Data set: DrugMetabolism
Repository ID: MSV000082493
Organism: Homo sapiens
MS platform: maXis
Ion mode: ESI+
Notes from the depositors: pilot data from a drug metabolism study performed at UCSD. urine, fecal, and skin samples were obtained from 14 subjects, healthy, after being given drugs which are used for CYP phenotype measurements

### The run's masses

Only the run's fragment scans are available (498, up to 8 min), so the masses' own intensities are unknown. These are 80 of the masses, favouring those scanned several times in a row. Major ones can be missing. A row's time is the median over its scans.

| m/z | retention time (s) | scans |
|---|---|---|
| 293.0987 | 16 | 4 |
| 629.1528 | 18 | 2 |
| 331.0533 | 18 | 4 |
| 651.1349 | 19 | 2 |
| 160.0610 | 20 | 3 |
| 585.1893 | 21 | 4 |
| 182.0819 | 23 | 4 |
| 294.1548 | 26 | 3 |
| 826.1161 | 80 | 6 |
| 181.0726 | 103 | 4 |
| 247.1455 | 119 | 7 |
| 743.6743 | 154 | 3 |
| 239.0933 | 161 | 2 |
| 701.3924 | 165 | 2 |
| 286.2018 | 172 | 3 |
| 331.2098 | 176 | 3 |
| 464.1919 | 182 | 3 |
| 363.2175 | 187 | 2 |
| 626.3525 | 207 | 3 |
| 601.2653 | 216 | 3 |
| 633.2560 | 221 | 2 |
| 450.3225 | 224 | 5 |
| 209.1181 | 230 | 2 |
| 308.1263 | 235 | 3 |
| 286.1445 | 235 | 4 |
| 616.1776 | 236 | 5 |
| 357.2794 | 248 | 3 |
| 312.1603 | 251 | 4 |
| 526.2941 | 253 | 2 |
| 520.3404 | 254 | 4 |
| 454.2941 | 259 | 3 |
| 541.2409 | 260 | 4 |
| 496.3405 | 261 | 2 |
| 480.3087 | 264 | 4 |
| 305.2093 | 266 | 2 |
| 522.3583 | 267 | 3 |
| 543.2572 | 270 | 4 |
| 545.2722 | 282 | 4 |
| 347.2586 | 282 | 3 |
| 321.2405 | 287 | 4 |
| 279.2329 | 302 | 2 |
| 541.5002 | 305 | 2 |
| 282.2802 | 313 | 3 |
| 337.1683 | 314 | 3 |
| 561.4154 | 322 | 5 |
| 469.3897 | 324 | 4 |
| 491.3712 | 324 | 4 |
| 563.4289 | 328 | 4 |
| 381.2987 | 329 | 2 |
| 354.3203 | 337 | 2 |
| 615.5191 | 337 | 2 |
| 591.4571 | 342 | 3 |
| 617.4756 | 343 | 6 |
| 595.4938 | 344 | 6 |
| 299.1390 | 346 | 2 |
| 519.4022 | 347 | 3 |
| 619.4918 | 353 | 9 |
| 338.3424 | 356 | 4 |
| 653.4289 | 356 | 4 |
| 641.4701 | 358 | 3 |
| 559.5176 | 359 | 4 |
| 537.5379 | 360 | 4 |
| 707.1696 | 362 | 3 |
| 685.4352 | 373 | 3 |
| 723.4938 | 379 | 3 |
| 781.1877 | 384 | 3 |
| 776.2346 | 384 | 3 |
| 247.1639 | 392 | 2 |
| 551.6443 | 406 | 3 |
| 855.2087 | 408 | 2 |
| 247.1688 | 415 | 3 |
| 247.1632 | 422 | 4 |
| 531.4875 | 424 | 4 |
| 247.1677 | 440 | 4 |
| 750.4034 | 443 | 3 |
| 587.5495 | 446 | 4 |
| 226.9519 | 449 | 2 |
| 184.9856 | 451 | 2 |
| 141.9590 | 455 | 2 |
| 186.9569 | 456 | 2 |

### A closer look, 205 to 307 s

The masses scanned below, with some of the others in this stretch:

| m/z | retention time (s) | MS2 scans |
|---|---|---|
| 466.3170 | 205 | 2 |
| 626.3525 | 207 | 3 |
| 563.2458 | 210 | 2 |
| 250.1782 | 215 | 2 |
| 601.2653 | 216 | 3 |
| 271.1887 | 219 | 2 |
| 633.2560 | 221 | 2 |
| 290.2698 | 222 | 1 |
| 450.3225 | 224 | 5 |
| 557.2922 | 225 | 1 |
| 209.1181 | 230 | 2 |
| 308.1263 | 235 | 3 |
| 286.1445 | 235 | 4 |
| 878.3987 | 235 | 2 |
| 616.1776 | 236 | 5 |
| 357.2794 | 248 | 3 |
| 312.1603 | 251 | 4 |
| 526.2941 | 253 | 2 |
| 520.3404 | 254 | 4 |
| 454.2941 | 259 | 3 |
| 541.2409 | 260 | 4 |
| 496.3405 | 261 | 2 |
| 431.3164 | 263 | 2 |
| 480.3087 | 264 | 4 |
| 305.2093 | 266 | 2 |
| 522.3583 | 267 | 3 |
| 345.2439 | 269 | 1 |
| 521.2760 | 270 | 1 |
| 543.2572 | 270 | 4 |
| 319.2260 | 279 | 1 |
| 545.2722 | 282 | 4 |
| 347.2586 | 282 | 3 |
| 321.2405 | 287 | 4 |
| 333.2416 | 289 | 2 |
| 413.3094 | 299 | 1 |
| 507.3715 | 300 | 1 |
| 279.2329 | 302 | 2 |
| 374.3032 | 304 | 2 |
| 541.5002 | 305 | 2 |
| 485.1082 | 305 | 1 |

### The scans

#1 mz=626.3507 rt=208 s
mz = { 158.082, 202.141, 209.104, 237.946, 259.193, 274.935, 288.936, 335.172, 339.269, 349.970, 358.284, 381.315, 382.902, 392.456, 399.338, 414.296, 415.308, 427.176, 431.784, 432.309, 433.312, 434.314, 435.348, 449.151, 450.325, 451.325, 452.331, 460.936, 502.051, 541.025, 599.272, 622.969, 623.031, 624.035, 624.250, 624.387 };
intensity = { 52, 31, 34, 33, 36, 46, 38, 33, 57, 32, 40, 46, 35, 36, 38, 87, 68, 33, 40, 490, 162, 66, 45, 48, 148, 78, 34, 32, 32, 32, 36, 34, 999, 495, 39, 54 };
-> Ion formula probably C32H52NO11+. Some main peaks are unassigned, so the spectrum may be mixed.

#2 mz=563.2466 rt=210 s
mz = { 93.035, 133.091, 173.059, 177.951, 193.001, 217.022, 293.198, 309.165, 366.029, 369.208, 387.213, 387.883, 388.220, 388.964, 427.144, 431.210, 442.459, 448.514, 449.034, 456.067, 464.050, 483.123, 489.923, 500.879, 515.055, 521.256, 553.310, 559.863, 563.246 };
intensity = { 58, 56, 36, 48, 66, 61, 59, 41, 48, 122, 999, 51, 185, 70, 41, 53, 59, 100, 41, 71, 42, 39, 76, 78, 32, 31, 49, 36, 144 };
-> Ion formula probably C27H40NaO11+. This scan alone may not settle the call. Estimated probability 0.74.
Peaks: 293.198 = C14H29O6+ | 387.213 = C21H32NaO5+ loss of C6H8O6 | 563.246 = C27H40NaO11+ (precursor)

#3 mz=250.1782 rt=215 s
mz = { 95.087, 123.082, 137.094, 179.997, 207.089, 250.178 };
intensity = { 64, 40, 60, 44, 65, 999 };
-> Composition C13H25NNaO2+; not identified further. This ion alone may not settle the call.

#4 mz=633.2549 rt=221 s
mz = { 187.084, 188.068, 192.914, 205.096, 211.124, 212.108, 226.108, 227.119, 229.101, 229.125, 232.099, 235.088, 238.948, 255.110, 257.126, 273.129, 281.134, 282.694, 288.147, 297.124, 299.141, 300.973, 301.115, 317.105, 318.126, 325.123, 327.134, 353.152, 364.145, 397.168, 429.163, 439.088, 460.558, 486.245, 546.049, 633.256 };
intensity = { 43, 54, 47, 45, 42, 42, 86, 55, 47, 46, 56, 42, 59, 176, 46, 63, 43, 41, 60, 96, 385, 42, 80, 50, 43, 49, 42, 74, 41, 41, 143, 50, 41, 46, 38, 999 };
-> Ion formula probably C33H37N4O9+. The call may need more than this one scan. Estimated probability 0.61.
Peaks: 187.084 = C11H11N2O+ | 205.096 = C11H13N2O2+ | 211.124 = C14H15N2+ | 227.119 = C14H15N2O+ | 235.088 = C15H11N2O+ | 288.147 = C19H18N3+ | 439.088 = C20H15N4O8+ loss of C13H22O | 633.256 = C33H37N4O9+ (precursor)

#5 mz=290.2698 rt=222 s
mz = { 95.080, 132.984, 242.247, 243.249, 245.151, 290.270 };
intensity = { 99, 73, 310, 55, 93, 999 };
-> Ion formula probably C16H36NO3+.

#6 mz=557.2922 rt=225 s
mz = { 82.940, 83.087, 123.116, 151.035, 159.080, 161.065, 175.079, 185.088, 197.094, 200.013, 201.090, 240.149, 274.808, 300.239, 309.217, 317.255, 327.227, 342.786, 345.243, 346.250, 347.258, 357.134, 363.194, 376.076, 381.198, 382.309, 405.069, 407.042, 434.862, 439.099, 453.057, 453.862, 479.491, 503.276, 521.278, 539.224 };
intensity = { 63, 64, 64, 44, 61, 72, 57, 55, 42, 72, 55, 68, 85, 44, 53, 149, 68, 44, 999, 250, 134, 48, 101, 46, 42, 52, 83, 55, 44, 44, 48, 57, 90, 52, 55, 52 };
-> Ion formula probably C28H45O11+. This scan alone may not settle the call. Estimated probability 0.88.
Peaks: 83.087 = C6H11+ | 123.116 = C9H15+ | 159.080 = C11H11O+ | 197.094 = C14H13O+ | 201.090 = C13H13O2+ | 327.227 = C22H31O2+ | 345.243 = C22H33O3+ | 347.258 = C22H35O3+

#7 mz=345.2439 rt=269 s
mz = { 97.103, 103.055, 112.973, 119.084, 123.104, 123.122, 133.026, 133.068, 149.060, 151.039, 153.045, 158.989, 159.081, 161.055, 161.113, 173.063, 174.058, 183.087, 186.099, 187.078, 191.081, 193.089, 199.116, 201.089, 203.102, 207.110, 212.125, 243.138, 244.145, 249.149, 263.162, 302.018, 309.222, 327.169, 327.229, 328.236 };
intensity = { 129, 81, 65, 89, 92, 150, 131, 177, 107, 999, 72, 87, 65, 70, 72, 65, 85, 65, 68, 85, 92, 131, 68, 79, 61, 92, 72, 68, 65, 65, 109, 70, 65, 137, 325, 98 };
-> Likely formula C22H32O3 ([M+H]+, ion C22H33O3+). Estimated probability 0.76.
Peaks: 103.055 = C8H7+ | 119.084 = C9H11+ | 133.026 = C8H5O2+ | 149.060 = C9H9O2+ loss of C13H24O | 151.039 = C8H7O3+ loss of C14H26 | 201.089 = C13H13O2+ loss of C9H20O | 243.138 = C16H19O2+ loss of C6H14O | 249.149 = C15H21O3+ loss of C7H12 | 263.162 = C16H23O3+ loss of C6H10 | 309.222 = C22H29O+ loss of 2 H2O | 327.229 = C22H31O2+ loss of H2O
Possible structures (probability): anacardic acid diene, CCCC=CCC=CCCCCCCCc1cccc(O)c1C(=O)O as [M+H]+ 0.22 | 2-hydroxy-6-pentadec-8-ynylbenzoic acid, CCCCCCC#CCCCCCCCc1cccc(O)c1C(=O)O as [M+H]+ 0.06 | 6-((Z)-14-hydroxypentadec-8-en-1-yl)salicylic acid, CC(O)CCCCC=CCCCCCCCc1cccc(O)c1C(=O)O as [M+H-H2O]+ 0.04 | not listed 0.68

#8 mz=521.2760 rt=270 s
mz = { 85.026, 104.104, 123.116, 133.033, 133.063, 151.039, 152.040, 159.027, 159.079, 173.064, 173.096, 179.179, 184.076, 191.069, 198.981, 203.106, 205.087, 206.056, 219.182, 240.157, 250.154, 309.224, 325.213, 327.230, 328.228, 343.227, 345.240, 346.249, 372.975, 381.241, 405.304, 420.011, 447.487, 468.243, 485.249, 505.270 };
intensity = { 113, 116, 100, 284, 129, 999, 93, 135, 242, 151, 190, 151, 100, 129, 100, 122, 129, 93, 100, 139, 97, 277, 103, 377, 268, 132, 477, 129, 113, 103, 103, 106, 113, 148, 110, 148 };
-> Likely formula C28H40O9 ([M+H]+, ion C28H41O9+). This ion alone may not settle the call. Estimated probability 0.80.
Peaks: 123.116 = C9H15+ | 133.063 = C9H9O+ | 151.039 = C8H7O3+ | 159.027 = C6H7O5+ | 159.079 = C11H11O+ | 173.096 = C12H13O+ | 179.179 = C13H23+ | 191.069 = C11H11O3+ | 203.106 = C13H15O2+ | 205.087 = C12H13O3+ | 309.224 = C15H33O6+ | 325.213 = C22H29O2+ loss of C6H12O7 | 327.230 = C22H31O2+ loss of C6H10O7 | 343.227 = C22H31O3+ loss of C6H10O6 | 345.240 = C22H33O3+ loss of C6H8O6 | 381.241 = C25H33O3+ loss of C3H8O6 | 485.249 = C28H37O7+ loss of 2 H2O

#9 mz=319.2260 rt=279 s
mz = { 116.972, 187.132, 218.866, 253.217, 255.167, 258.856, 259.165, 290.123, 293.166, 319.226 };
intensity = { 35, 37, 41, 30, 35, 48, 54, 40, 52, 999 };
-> Ion formula probably C18H32NaO3+. This ion alone may not settle the call.

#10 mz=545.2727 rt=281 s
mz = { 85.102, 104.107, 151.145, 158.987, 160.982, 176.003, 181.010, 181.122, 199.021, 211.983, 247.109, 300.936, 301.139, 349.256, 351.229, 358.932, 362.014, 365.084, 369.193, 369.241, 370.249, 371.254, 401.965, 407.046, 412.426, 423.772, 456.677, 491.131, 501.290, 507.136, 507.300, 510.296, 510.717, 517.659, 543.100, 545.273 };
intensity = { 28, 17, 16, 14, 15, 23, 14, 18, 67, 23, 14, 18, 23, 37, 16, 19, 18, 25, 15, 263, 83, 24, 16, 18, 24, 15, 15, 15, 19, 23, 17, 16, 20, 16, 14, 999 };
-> Ion formula probably C28H42NaO9+. Estimated probability 0.55.
Peaks: 85.102 = C6H13+ | 181.010 = C6H6NaO5+ | 181.122 = C11H17O2+ | 349.256 = C18H37O6+ loss of C10H5NaO3 | 369.193 = C19H29O7+ loss of C9H13NaO2 | 545.273 = C28H42NaO9+ (precursor)

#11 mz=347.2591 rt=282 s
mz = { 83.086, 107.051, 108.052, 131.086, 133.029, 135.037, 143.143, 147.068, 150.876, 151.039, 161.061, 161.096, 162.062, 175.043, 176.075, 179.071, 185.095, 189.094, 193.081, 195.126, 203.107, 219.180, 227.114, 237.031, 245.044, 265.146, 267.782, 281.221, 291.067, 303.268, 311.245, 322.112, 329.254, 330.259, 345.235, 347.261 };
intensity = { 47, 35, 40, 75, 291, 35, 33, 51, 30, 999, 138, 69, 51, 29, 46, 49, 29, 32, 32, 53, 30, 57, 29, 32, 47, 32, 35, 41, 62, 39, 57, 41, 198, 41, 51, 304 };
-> Tentatively Ginkgolic acid, CCCCCCC=CCCCCCCCc1cccc(O)c1C(=O)O or a related isomer (C22H34O3, [M+H]+). Estimated probability 0.56. Likely class: Benzene and substituted derivatives.
Peaks: 83.086 = C6H11+ | 131.086 = C10H11+ | 133.029 = C8H5O2+ | 151.039 = C8H7O3+ loss of C14H28 | 161.061 = C10H9O2+ loss of C12H26O | 161.096 = C11H13O+ loss of C11H22O2 | 179.071 = C10H11O3+ loss of C12H24
Possible structures for C22H34O3 [M+H]+ (probability): Ginkgolic acid, CCCCCCC=CCCCCCCCc1cccc(O)c1C(=O)O 0.26 | 6-((Z)-pentadec-10-en-1-yl)salicylic acid, CCCCC=CCCCCCCCCCc1cccc(O)c1C(=O)O 0.04 | not listed 0.70

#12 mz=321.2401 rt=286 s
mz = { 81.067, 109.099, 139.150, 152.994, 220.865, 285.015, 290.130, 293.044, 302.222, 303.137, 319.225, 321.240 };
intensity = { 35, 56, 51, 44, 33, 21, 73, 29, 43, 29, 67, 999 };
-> Ion formula probably C20H33O3+. This scan alone may not settle the call.

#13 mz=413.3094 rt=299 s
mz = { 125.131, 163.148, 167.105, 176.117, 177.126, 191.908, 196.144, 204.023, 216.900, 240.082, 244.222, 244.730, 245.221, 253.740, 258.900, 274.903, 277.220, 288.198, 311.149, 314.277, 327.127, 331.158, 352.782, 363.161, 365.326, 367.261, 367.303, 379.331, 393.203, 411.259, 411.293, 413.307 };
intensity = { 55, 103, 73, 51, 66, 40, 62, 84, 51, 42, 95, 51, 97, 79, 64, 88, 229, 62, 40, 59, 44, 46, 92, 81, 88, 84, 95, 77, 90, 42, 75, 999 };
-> Ion formula probably C27H41O3+. This scan alone may not settle the call.

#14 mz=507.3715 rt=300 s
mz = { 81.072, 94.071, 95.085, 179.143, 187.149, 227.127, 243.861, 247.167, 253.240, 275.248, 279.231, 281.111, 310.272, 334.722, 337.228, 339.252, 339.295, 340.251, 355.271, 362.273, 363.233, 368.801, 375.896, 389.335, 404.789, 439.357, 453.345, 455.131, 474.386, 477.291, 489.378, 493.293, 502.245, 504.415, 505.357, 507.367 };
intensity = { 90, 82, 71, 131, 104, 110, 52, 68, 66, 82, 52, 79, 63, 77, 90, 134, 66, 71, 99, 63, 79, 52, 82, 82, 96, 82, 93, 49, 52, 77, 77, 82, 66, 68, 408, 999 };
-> Ion formula probably C30H51O6+. This scan alone may not settle the call.

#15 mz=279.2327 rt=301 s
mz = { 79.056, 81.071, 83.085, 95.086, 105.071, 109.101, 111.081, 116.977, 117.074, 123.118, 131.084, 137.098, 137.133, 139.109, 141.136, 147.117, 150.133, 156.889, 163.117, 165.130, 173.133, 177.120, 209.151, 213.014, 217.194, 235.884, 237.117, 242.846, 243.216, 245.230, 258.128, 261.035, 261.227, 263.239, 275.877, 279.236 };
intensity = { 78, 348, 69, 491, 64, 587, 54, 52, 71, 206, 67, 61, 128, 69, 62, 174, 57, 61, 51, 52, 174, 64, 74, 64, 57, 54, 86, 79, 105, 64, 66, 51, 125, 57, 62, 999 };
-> Ranked ion formulas (unconfirmed): C18H31O2+, score 0.63. Assuming C18H31O2+: assigned ions: 217.194 C16H25+, 209.151 C13H21O2+, 147.117 C11H15+, 137.133 C10H17+, 131.084 C10H11+, 111.081 C7H11O+, 109.101 C8H13+, 105.071 C8H9+, 95.086 C7H11+, 83.085 C6H11+, 81.071 C6H9+.

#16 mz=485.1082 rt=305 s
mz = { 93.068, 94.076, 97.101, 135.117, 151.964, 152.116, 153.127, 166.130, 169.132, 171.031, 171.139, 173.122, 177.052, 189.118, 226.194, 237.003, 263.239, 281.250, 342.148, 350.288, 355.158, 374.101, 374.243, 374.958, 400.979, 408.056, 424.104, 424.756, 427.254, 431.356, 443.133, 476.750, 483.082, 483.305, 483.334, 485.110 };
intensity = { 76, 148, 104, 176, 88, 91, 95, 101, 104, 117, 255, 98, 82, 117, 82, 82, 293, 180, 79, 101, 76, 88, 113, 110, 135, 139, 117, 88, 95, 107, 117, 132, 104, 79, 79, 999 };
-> Ion formula probably C23H21F3N2NaO3S+. This ion alone may not settle the call.

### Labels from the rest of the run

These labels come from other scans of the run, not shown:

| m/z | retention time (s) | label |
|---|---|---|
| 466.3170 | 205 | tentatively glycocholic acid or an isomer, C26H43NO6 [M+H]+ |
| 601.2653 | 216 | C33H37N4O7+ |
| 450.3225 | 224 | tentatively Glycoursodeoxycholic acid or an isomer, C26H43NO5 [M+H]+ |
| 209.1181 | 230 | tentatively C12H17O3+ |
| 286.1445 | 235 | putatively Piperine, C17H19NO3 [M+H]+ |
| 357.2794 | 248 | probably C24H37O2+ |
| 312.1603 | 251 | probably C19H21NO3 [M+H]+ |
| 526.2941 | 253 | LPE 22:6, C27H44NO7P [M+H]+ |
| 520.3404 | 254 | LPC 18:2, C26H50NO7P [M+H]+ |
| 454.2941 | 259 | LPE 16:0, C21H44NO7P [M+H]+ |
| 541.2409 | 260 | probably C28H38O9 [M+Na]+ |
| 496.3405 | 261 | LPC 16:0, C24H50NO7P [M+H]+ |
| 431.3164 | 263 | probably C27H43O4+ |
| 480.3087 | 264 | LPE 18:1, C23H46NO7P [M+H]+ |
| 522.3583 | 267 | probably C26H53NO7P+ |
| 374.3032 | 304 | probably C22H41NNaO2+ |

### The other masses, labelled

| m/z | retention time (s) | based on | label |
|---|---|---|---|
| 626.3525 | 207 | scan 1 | tentatively C32H52NO11+ (the spectrum may be mixed) |
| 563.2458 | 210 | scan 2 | tentatively C27H40NaO11+ |
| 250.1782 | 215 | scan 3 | probably C13H25NNaO2+ |
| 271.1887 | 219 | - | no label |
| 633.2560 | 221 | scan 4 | tentatively C33H37N4O9+ |
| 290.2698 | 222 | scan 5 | tentatively C16H36NO3+ |
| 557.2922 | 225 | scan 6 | tentatively C28H45O11+ |
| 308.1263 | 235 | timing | probably [M+Na]+ of the molecule that gives 286.1445 (putatively Piperine) |
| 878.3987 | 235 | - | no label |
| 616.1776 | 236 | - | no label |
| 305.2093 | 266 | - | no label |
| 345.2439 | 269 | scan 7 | probably C22H32O3 [M+H]+ |
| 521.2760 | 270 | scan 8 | probably C28H40O9 [M+H]+ |
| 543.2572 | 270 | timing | probably [M+Na]+ of the molecule that gives 521.2760 (C28H40O9) |
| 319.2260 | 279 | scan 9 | tentatively C18H32NaO3+ |
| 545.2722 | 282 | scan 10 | tentatively C28H42NaO9+ |
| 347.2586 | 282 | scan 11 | tentatively Ginkgolic acid or an isomer, C22H34O3 [M+H]+ |
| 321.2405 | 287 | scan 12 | tentatively C20H33O3+ |
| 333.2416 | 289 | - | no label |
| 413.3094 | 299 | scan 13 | tentatively C27H41O3+ |
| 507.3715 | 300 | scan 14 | tentatively C30H51O6+ |
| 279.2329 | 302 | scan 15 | no label |
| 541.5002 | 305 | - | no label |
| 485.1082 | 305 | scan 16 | tentatively C23H21F3N2NaO3S+ |

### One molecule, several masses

- At 235 s, 2 masses probably come from one molecule, putatively Piperine (C17H19NO3): 286.1445 [M+H]+ and 308.1263 [M+Na]+.
- At 270 s, 2 masses probably come from one molecule, C28H40O9: 521.2760 [M+H]+ and 543.2572 [M+Na]+.